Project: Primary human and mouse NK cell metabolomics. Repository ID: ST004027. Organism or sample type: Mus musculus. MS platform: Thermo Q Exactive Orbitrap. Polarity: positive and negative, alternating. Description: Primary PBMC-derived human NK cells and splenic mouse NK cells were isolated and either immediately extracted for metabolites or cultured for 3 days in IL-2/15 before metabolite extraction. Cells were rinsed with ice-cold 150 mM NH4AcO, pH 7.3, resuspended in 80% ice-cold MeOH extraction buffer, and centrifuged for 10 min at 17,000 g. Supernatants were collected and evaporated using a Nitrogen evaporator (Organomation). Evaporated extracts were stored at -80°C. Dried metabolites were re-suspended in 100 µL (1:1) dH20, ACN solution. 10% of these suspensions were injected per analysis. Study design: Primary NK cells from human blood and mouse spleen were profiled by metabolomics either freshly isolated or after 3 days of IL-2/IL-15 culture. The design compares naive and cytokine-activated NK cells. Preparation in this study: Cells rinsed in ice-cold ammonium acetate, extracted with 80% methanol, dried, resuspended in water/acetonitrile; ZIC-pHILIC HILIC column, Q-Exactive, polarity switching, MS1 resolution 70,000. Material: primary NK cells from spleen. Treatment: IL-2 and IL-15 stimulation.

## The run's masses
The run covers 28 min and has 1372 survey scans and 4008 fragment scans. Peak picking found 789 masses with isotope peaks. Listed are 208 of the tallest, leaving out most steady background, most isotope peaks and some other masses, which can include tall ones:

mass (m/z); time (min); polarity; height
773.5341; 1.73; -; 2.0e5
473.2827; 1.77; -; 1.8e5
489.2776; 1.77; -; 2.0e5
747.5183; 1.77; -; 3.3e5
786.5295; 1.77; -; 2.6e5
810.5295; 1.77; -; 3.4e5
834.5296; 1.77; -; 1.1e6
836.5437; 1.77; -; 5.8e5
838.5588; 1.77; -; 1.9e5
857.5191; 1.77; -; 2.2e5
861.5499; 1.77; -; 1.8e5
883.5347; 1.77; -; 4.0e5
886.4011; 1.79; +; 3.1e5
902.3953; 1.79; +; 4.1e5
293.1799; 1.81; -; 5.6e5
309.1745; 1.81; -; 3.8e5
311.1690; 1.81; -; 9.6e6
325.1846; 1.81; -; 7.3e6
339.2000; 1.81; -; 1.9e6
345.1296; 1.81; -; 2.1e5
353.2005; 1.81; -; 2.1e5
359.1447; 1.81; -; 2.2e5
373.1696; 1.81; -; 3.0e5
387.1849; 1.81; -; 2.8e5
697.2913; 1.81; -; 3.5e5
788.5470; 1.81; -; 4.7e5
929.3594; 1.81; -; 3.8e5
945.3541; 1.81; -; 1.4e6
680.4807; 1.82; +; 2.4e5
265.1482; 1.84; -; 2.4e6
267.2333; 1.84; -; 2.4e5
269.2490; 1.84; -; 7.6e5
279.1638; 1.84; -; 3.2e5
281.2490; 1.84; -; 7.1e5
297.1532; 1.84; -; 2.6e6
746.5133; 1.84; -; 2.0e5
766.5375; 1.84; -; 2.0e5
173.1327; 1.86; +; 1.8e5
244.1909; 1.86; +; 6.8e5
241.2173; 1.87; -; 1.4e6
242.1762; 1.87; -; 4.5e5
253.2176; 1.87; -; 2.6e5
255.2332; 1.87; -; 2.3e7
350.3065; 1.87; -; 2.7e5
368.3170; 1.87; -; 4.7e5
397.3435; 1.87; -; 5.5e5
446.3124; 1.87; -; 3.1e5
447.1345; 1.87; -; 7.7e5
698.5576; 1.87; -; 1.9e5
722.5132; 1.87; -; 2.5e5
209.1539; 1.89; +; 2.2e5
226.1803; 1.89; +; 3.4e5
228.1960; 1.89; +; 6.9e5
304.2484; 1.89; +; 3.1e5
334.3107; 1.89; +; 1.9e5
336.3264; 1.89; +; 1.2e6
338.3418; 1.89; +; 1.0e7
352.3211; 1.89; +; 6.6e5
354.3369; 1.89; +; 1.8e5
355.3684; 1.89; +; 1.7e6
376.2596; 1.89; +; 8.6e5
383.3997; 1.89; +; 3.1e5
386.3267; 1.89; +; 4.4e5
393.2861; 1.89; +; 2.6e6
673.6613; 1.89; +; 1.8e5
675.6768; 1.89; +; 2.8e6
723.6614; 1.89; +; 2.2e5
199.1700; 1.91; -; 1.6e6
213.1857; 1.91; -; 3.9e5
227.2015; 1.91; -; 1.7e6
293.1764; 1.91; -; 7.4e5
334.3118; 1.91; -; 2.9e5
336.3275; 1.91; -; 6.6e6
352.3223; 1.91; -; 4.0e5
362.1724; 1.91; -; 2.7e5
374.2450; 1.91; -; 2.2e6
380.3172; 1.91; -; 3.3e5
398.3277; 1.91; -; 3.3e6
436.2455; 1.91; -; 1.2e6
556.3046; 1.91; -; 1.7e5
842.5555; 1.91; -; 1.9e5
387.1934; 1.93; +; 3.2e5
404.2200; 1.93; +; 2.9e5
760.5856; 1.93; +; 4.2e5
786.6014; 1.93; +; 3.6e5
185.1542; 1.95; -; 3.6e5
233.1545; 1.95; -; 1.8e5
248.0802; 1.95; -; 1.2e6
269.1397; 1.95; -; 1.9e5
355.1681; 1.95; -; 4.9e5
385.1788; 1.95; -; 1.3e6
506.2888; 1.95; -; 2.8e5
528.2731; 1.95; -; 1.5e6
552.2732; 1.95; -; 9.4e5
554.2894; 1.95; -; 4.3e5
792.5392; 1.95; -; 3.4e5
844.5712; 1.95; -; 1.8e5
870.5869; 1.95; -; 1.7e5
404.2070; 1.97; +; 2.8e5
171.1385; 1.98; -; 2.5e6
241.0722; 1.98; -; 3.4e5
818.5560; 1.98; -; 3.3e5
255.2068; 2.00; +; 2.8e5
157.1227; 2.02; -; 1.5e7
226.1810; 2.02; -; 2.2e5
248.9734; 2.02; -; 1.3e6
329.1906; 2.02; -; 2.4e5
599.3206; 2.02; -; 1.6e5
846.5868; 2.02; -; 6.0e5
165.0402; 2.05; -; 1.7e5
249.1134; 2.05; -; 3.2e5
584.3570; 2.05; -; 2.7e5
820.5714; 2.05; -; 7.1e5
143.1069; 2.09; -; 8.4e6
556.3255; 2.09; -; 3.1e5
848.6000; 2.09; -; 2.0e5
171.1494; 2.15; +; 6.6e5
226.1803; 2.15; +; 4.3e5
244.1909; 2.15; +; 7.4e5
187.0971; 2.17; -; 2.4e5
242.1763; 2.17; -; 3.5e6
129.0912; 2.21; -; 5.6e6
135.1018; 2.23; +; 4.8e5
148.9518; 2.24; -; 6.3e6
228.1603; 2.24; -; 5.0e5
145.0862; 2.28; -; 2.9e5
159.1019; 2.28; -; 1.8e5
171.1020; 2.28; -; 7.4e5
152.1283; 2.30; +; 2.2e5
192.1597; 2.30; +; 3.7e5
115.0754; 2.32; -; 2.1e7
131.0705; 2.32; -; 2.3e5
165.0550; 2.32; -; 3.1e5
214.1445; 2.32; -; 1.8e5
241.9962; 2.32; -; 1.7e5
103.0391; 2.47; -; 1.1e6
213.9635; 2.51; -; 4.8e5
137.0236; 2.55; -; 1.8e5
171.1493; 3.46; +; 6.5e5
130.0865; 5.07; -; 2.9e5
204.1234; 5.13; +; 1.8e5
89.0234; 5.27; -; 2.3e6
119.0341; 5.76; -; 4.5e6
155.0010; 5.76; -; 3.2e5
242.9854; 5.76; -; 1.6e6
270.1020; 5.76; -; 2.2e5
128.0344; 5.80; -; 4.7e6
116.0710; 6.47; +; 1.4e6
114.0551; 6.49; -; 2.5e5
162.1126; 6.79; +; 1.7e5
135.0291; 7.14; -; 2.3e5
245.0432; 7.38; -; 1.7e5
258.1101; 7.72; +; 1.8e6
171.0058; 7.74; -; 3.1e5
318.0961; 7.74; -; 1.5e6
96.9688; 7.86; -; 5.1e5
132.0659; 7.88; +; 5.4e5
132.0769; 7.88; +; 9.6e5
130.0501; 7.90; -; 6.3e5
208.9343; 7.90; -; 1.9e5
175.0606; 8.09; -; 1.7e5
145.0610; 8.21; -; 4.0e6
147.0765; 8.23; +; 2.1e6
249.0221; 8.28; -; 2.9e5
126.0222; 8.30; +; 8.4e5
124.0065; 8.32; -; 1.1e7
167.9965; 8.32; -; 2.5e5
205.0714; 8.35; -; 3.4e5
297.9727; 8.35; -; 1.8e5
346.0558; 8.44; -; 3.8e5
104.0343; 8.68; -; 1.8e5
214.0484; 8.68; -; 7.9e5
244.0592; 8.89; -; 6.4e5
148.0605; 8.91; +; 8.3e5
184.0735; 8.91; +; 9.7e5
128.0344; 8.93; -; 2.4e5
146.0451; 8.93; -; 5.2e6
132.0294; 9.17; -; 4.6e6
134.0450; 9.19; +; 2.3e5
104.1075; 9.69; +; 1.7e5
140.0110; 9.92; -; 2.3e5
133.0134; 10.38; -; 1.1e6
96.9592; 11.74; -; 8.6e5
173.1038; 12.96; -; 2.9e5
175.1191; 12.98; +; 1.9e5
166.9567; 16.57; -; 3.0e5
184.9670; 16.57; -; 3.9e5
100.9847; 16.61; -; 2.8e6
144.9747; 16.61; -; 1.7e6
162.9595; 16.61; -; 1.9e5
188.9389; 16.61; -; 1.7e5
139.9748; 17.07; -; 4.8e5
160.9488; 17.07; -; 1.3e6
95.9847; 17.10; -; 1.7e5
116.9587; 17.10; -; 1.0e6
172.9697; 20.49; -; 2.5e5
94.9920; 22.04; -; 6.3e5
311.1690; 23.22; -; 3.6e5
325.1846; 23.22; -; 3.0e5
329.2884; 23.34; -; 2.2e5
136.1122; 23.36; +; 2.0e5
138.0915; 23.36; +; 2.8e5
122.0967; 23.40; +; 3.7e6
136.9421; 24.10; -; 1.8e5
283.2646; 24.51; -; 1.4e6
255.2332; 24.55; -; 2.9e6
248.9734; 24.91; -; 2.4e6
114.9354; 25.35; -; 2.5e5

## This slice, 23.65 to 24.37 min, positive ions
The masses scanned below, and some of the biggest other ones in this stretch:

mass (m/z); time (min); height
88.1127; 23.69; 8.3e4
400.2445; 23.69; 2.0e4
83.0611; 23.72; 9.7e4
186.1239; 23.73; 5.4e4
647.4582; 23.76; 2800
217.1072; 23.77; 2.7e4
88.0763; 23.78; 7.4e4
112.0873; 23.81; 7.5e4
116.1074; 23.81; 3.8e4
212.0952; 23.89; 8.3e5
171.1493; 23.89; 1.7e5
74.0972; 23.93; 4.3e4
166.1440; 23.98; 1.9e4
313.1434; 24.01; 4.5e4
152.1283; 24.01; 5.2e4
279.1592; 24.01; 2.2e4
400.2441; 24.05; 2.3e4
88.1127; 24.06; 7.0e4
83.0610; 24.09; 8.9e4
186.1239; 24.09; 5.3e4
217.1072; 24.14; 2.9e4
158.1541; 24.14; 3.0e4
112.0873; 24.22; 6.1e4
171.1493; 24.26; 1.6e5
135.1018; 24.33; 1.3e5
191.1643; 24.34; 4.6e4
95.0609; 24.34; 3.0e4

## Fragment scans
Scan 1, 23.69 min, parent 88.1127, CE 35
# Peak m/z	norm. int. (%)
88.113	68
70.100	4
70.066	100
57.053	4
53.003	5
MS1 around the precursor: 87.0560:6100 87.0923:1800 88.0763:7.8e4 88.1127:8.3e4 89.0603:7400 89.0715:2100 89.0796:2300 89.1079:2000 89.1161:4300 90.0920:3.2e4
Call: Tentative composition C5H14N+.

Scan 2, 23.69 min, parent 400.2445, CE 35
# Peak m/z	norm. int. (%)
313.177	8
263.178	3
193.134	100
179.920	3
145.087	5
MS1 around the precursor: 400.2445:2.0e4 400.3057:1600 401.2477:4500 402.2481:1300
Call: Formula candidates: C19H34N3O6+, score 0.27; C17H39NO7P+, score 0.13.

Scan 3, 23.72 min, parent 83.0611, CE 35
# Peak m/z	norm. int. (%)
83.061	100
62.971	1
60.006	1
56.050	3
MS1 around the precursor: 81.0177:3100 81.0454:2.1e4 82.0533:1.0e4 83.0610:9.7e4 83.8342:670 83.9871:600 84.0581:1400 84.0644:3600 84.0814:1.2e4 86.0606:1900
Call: Tentative composition C4H7N2+. Estimated probability 0.54.
Candidates for C4H6N2 [M+H]+, with the chance of each: Fomepizole, Cc1cn[nH]c1 0.41; other 0.59

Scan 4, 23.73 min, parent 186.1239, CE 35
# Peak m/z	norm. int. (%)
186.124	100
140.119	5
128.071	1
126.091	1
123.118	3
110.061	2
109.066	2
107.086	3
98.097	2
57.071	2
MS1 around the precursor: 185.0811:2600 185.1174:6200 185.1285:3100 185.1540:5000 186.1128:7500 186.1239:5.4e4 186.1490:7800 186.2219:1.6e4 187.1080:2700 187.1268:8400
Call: Tentative composition C8H16N3O2+. The call may need more than this one scan. Estimated probability 0.76.
Candidates for C8H15N3O2 [M+H]+, with the chance of each: CC(C)C(NC1=NCCN1)C(=O)O (in silico) 0.10; other 0.90

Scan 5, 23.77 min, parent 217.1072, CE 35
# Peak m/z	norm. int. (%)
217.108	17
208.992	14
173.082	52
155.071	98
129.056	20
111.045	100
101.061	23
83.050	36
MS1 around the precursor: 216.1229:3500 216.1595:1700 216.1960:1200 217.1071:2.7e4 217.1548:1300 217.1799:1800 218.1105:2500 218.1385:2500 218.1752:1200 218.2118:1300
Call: Assigned product ions: 173.082 C8H13O4+, 155.071 C8H11O3+, 111.045 C6H7O2+, 83.050 C5H7O+. [M+H]+ of C10H16O5; a weak lead is Lactone G (AA-DEG), O=C1CCCCC(=O)OCCOCCO1 or something close to it. Estimated probability 0.61.
Candidates for C10H16O5 [M+H]+, with the chance of each: Lactone G (AA-DEG), O=C1CCCCC(=O)OCCOCCO1 0.30; other 0.70

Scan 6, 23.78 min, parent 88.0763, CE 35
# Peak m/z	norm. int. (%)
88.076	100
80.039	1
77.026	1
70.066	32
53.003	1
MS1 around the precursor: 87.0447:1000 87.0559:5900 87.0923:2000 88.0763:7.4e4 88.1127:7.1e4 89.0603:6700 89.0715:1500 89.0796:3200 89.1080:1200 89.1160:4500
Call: Ion C4H10NO+, likely [M+H]+ of C4H9NO; structure open. Estimated probability 0.78.
Candidates for C4H9NO [M+H]+, with the chance of each: 2-(1-Aziridinyl)ethanol, OCCN1CC1 0.28; (1-methylaziridin-2-yl)methanol, CN1CC1CO 0.07; 1-(methylamino)prop-2-en-1-ol, C=CC(O)NC 0.06; other 0.59

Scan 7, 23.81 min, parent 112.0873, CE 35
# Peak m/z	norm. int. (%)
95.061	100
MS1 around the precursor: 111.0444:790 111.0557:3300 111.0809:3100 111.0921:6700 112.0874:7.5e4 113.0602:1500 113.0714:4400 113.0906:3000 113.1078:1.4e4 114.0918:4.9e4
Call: [M+H]+ of C5H9N3, probably Histamine, NCCc1c[nH]cn1. Estimated probability 0.90. Class: Organonitrogen compounds. This scan alone may not settle the call.
Candidates for C5H9N3 [M+H]+, with the chance of each: Histamine, NCCc1c[nH]cn1 0.90; other 0.10

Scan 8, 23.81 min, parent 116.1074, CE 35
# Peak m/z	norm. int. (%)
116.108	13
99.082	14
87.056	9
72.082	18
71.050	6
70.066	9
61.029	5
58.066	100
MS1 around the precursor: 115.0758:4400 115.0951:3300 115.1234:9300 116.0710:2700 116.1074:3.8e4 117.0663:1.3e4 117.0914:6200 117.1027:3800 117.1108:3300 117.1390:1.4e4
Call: Assigned ions: 72.082 C4H10N+, 58.066 C3H8N+. The ion is C6H14NO+. Estimated probability 0.99.

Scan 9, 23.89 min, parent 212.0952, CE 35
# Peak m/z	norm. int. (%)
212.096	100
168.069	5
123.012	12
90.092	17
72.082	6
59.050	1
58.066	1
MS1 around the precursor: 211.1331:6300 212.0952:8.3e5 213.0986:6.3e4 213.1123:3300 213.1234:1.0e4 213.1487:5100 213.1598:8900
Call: The ion is C7H18NO4S+. Estimated probability 1.00.

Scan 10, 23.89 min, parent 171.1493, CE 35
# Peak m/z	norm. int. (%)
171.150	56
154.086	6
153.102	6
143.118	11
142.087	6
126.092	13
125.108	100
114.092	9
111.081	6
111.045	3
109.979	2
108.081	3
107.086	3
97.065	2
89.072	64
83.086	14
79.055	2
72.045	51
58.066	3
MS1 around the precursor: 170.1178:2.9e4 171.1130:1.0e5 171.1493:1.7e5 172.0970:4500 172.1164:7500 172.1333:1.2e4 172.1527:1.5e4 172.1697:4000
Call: Ion C9H19N2O+, likely [M+H]+ of C9H18N2O; structure open. Estimated probability 0.78.

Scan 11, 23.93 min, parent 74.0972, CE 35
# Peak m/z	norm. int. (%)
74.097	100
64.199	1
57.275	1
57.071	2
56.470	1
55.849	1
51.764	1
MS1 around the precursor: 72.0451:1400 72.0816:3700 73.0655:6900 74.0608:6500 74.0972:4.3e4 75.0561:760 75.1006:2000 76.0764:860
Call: The ion is C4H12N+. Possibly formed in the source.

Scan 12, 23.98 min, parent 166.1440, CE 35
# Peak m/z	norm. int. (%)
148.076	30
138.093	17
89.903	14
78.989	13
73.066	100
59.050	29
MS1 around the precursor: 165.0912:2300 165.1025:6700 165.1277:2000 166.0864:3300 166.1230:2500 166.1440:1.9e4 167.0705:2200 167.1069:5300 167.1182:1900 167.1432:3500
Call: Assigned product ions: 73.066 C4H9O+, 59.050 C3H7O+. Tentative composition C7H20NO3+. Estimated probability 0.57.

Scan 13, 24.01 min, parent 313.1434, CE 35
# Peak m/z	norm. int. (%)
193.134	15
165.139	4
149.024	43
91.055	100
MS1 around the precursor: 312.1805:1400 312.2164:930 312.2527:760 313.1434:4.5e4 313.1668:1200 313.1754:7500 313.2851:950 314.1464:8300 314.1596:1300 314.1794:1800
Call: [M+H]+ of C19H20O4; probably Benzyl butyl phthalate, CCCCOC(=O)c1ccccc1C(=O)OCc1ccccc1 or a near isomer. Estimated probability 0.86. Class: Benzene and substituted derivatives.

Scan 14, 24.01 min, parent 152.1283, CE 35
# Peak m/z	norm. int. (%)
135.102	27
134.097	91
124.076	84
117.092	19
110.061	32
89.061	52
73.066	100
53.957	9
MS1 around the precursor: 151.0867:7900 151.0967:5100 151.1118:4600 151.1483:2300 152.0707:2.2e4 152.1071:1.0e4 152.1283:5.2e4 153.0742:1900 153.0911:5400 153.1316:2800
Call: [M+NH4]+ of C6H14O3; a weak lead is 2-(2-Ethoxyethoxy)ethanol, CCOCCOCCO or something close to it.

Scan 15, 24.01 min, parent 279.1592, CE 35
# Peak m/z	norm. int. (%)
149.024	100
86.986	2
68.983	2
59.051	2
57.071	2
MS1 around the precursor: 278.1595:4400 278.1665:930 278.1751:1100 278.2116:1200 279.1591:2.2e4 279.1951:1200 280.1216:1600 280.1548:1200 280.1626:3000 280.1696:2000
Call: [M+H]+ of C16H22O4; a weak lead is Diisobutyl phthalate, CC(C)COC(=O)c1ccccc1C(=O)OCC(C)C or something close to it. Estimated probability 0.52. Class: Benzene and substituted derivatives.

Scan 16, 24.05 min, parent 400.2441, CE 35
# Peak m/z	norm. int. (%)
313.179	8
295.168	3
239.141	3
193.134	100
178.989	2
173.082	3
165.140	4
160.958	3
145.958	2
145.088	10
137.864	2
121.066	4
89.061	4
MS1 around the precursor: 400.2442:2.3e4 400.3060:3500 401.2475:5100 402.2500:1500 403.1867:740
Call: Formula candidates: C19H34N3O6+, score 0.30; C17H39NO7P+, score 0.19.

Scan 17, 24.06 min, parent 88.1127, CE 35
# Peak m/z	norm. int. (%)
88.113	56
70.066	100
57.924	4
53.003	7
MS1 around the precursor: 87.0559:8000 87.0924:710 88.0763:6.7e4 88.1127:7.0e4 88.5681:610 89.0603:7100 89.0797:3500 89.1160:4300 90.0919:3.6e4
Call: Tentative composition C5H14N+. The spectrum may be mixed.

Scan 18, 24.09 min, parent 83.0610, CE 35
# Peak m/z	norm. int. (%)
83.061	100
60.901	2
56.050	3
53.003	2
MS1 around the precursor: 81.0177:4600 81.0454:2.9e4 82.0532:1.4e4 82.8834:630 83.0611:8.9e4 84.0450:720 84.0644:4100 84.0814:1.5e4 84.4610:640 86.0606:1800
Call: Tentative composition C4H7N2+.

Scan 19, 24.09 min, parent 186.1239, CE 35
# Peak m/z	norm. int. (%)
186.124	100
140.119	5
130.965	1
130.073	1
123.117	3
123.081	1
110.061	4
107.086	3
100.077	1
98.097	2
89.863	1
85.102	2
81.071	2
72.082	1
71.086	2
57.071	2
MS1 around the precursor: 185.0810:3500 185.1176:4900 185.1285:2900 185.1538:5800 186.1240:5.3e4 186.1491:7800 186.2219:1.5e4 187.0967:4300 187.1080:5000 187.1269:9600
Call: Tentative composition C8H16N3O2+. This scan alone may not settle the call. Estimated probability 0.76.

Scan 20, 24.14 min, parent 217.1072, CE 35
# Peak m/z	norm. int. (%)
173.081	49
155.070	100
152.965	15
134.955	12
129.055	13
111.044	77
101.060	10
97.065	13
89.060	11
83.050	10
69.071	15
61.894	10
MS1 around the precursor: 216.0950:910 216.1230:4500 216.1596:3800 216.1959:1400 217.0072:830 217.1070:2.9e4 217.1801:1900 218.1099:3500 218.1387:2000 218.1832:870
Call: Peaks explained: 173.081 C8H13O4+, 155.070 C8H11O3+, 111.044 C6H7O2+. [M+H]+ of C10H16O5; a weak lead is Lactone G (AA-DEG), O=C1CCCCC(=O)OCCOCCO1 or something close to it. Estimated probability 0.65.
Candidates, with the chance of each: Lactone G (AA-DEG), O=C1CCCCC(=O)OCCOCCO1 as [M+H]+ 0.32; bis(2-hydroxyethyl) hexanedioate, O=C(CCCCC(=O)OCCO)OCCO as [M+H-H2O]+ 0.07; 6-[2-(2-hydroxyethoxy)ethoxy]-6-oxohexanoic acid, O=C(O)CCCCC(=O)OCCOCCO as [M+H-H2O]+ 0.06; other 0.55

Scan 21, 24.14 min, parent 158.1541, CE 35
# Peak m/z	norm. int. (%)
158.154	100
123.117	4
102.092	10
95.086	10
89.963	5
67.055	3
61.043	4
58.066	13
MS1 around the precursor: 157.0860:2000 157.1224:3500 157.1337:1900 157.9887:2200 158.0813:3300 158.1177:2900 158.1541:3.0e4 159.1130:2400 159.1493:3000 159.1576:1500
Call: Peaks explained: 102.092 C5H12NO+, 95.086 C7H11+, 58.066 C3H8N+. Tentative composition C9H20NO+. Estimated probability 0.90.
Candidates for C9H19NO [M+H]+, with the chance of each: 2,2,6,6-Tetramethyl-4-piperidinol, CC1(C)CC(O)CC(C)(C)N1 0.20; other 0.80

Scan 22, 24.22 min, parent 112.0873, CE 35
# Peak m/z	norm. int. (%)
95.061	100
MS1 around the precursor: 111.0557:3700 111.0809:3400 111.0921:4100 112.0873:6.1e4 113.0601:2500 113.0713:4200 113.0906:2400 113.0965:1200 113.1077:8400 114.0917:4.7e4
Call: [M+H]+ of C5H9N3, probably Histamine, NCCc1c[nH]cn1. Estimated probability 0.90. Class: Organonitrogen compounds. This scan alone may not settle the call.
Candidates for C5H9N3 [M+H]+, with the chance of each: Histamine, NCCc1c[nH]cn1 0.90; other 0.10

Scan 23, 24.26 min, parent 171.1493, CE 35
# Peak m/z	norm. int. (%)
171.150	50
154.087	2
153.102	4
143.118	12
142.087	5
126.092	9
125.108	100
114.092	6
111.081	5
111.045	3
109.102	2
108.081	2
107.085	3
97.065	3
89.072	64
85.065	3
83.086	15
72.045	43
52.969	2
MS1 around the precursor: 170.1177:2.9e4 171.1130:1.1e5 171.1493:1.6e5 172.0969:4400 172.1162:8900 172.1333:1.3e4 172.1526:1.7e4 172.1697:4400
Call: Ion C9H19N2O+, likely [M+H]+ of C9H18N2O; structure open. Estimated probability 0.85.

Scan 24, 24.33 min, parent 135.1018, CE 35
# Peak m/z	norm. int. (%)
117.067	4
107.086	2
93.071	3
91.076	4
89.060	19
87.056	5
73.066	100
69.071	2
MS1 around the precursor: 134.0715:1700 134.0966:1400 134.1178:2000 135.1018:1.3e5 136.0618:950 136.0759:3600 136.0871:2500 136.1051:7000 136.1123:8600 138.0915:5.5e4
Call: [M+H]+ of C6H14O3; a weak lead is 2-(2-Ethoxyethoxy)ethanol, CCOCCOCCO or something close to it. Estimated probability 0.52. Class: Organooxygen compounds.
Candidates for C6H14O3 [M+H]+, with the chance of each: 2-(2-Ethoxyethoxy)ethanol, CCOCCOCCO 0.47; other 0.53

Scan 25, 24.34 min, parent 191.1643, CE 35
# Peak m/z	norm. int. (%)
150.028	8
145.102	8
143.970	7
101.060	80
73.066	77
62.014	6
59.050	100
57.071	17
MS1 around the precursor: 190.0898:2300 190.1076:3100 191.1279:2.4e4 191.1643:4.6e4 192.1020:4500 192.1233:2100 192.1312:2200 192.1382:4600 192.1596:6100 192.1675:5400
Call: Tentative composition C10H23O3+. Estimated probability 0.74.

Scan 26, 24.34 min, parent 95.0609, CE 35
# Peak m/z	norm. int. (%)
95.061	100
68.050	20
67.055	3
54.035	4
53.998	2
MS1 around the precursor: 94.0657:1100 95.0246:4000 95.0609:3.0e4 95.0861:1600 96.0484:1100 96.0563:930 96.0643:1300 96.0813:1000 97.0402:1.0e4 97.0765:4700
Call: Fragments: 68.050 C4H6N+, 54.035 C3H4N+. Ion C5H7N2+, likely [M+H]+ of C5H6N2; structure open. Estimated probability 0.75.
Candidates for C5H6N2 [M+H]+, with the chance of each: 2-methylpyrazine, Cc1cnccn1 0.09; 1-Vinylimidazole, C=Cn1ccnc1 0.07; other 0.84

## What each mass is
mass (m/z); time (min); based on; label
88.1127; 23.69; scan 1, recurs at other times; tentatively C5H14N+ (perhaps background, or a peak's tail)
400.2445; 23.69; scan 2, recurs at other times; unknown (perhaps background, or a peak's tail)
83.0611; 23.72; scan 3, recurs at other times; tentatively C4H7N2+ (perhaps background, or a peak's tail)
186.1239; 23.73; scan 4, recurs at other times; tentatively C8H16N3O2+ (perhaps background, or a peak's tail)
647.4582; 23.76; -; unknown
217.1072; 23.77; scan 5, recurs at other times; tentatively Lactone G (AA-DEG) or an isomer, C10H16O5 [M+H]+, usually a lab contaminant (perhaps background, or a peak's tail)
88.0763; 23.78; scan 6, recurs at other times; probably C4H9NO [M+H]+ (perhaps background, or a peak's tail)
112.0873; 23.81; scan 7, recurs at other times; likely Histamine, C5H9N3 [M+H]+ (perhaps background, or a peak's tail)
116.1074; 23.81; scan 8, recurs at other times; C6H14NO+ (perhaps background, or a peak's tail)
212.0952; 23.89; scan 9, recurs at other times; C7H18NO4S+ (perhaps background, or a peak's tail)
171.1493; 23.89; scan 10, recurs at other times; probably C9H18N2O [M+H]+ (perhaps background, or a peak's tail)
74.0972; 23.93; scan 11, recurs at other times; probably C4H12N+ (perhaps background, or a peak's tail)
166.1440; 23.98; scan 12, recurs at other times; tentatively C7H20NO3+ (perhaps background, or a peak's tail)
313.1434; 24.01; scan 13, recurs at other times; likely Benzyl butyl phthalate or an isomer, C19H20O4 [M+H]+, usually a lab contaminant (perhaps background, or a peak's tail)
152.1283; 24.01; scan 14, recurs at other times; tentatively 2-(2-Ethoxyethoxy)ethanol or an isomer, C6H14O3 [M+NH4]+, usually a lab contaminant (perhaps background, or a peak's tail)
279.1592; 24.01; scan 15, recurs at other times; tentatively Diisobutyl phthalate or an isomer, C16H22O4 [M+H]+, usually a lab contaminant (perhaps background, or a peak's tail)
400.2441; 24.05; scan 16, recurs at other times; unknown (perhaps background, or a peak's tail)
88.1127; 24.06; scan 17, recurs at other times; tentatively C5H14N+ (the spectrum may be mixed) (perhaps background, or a peak's tail)
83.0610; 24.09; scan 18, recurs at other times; tentatively C4H7N2+ (perhaps background, or a peak's tail)
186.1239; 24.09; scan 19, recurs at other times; tentatively C8H16N3O2+ (perhaps background, or a peak's tail)
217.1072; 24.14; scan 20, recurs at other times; tentatively Lactone G (AA-DEG) or an isomer, C10H16O5 [M+H]+, usually a lab contaminant (perhaps background, or a peak's tail)
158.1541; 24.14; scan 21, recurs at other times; tentatively C9H20NO+ (perhaps background, or a peak's tail)
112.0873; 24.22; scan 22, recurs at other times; likely Histamine, C5H9N3 [M+H]+ (perhaps background, or a peak's tail)
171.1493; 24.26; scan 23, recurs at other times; probably C9H18N2O [M+H]+ (perhaps background, or a peak's tail)
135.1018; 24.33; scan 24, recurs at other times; tentatively 2-(2-Ethoxyethoxy)ethanol or an isomer, C6H14O3 [M+H]+, usually a lab contaminant (perhaps background, or a peak's tail)
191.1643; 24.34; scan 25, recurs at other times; tentatively C10H23O3+ (perhaps background, or a peak's tail)
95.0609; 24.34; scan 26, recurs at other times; probably C5H6N2 [M+H]+ (perhaps background, or a peak's tail)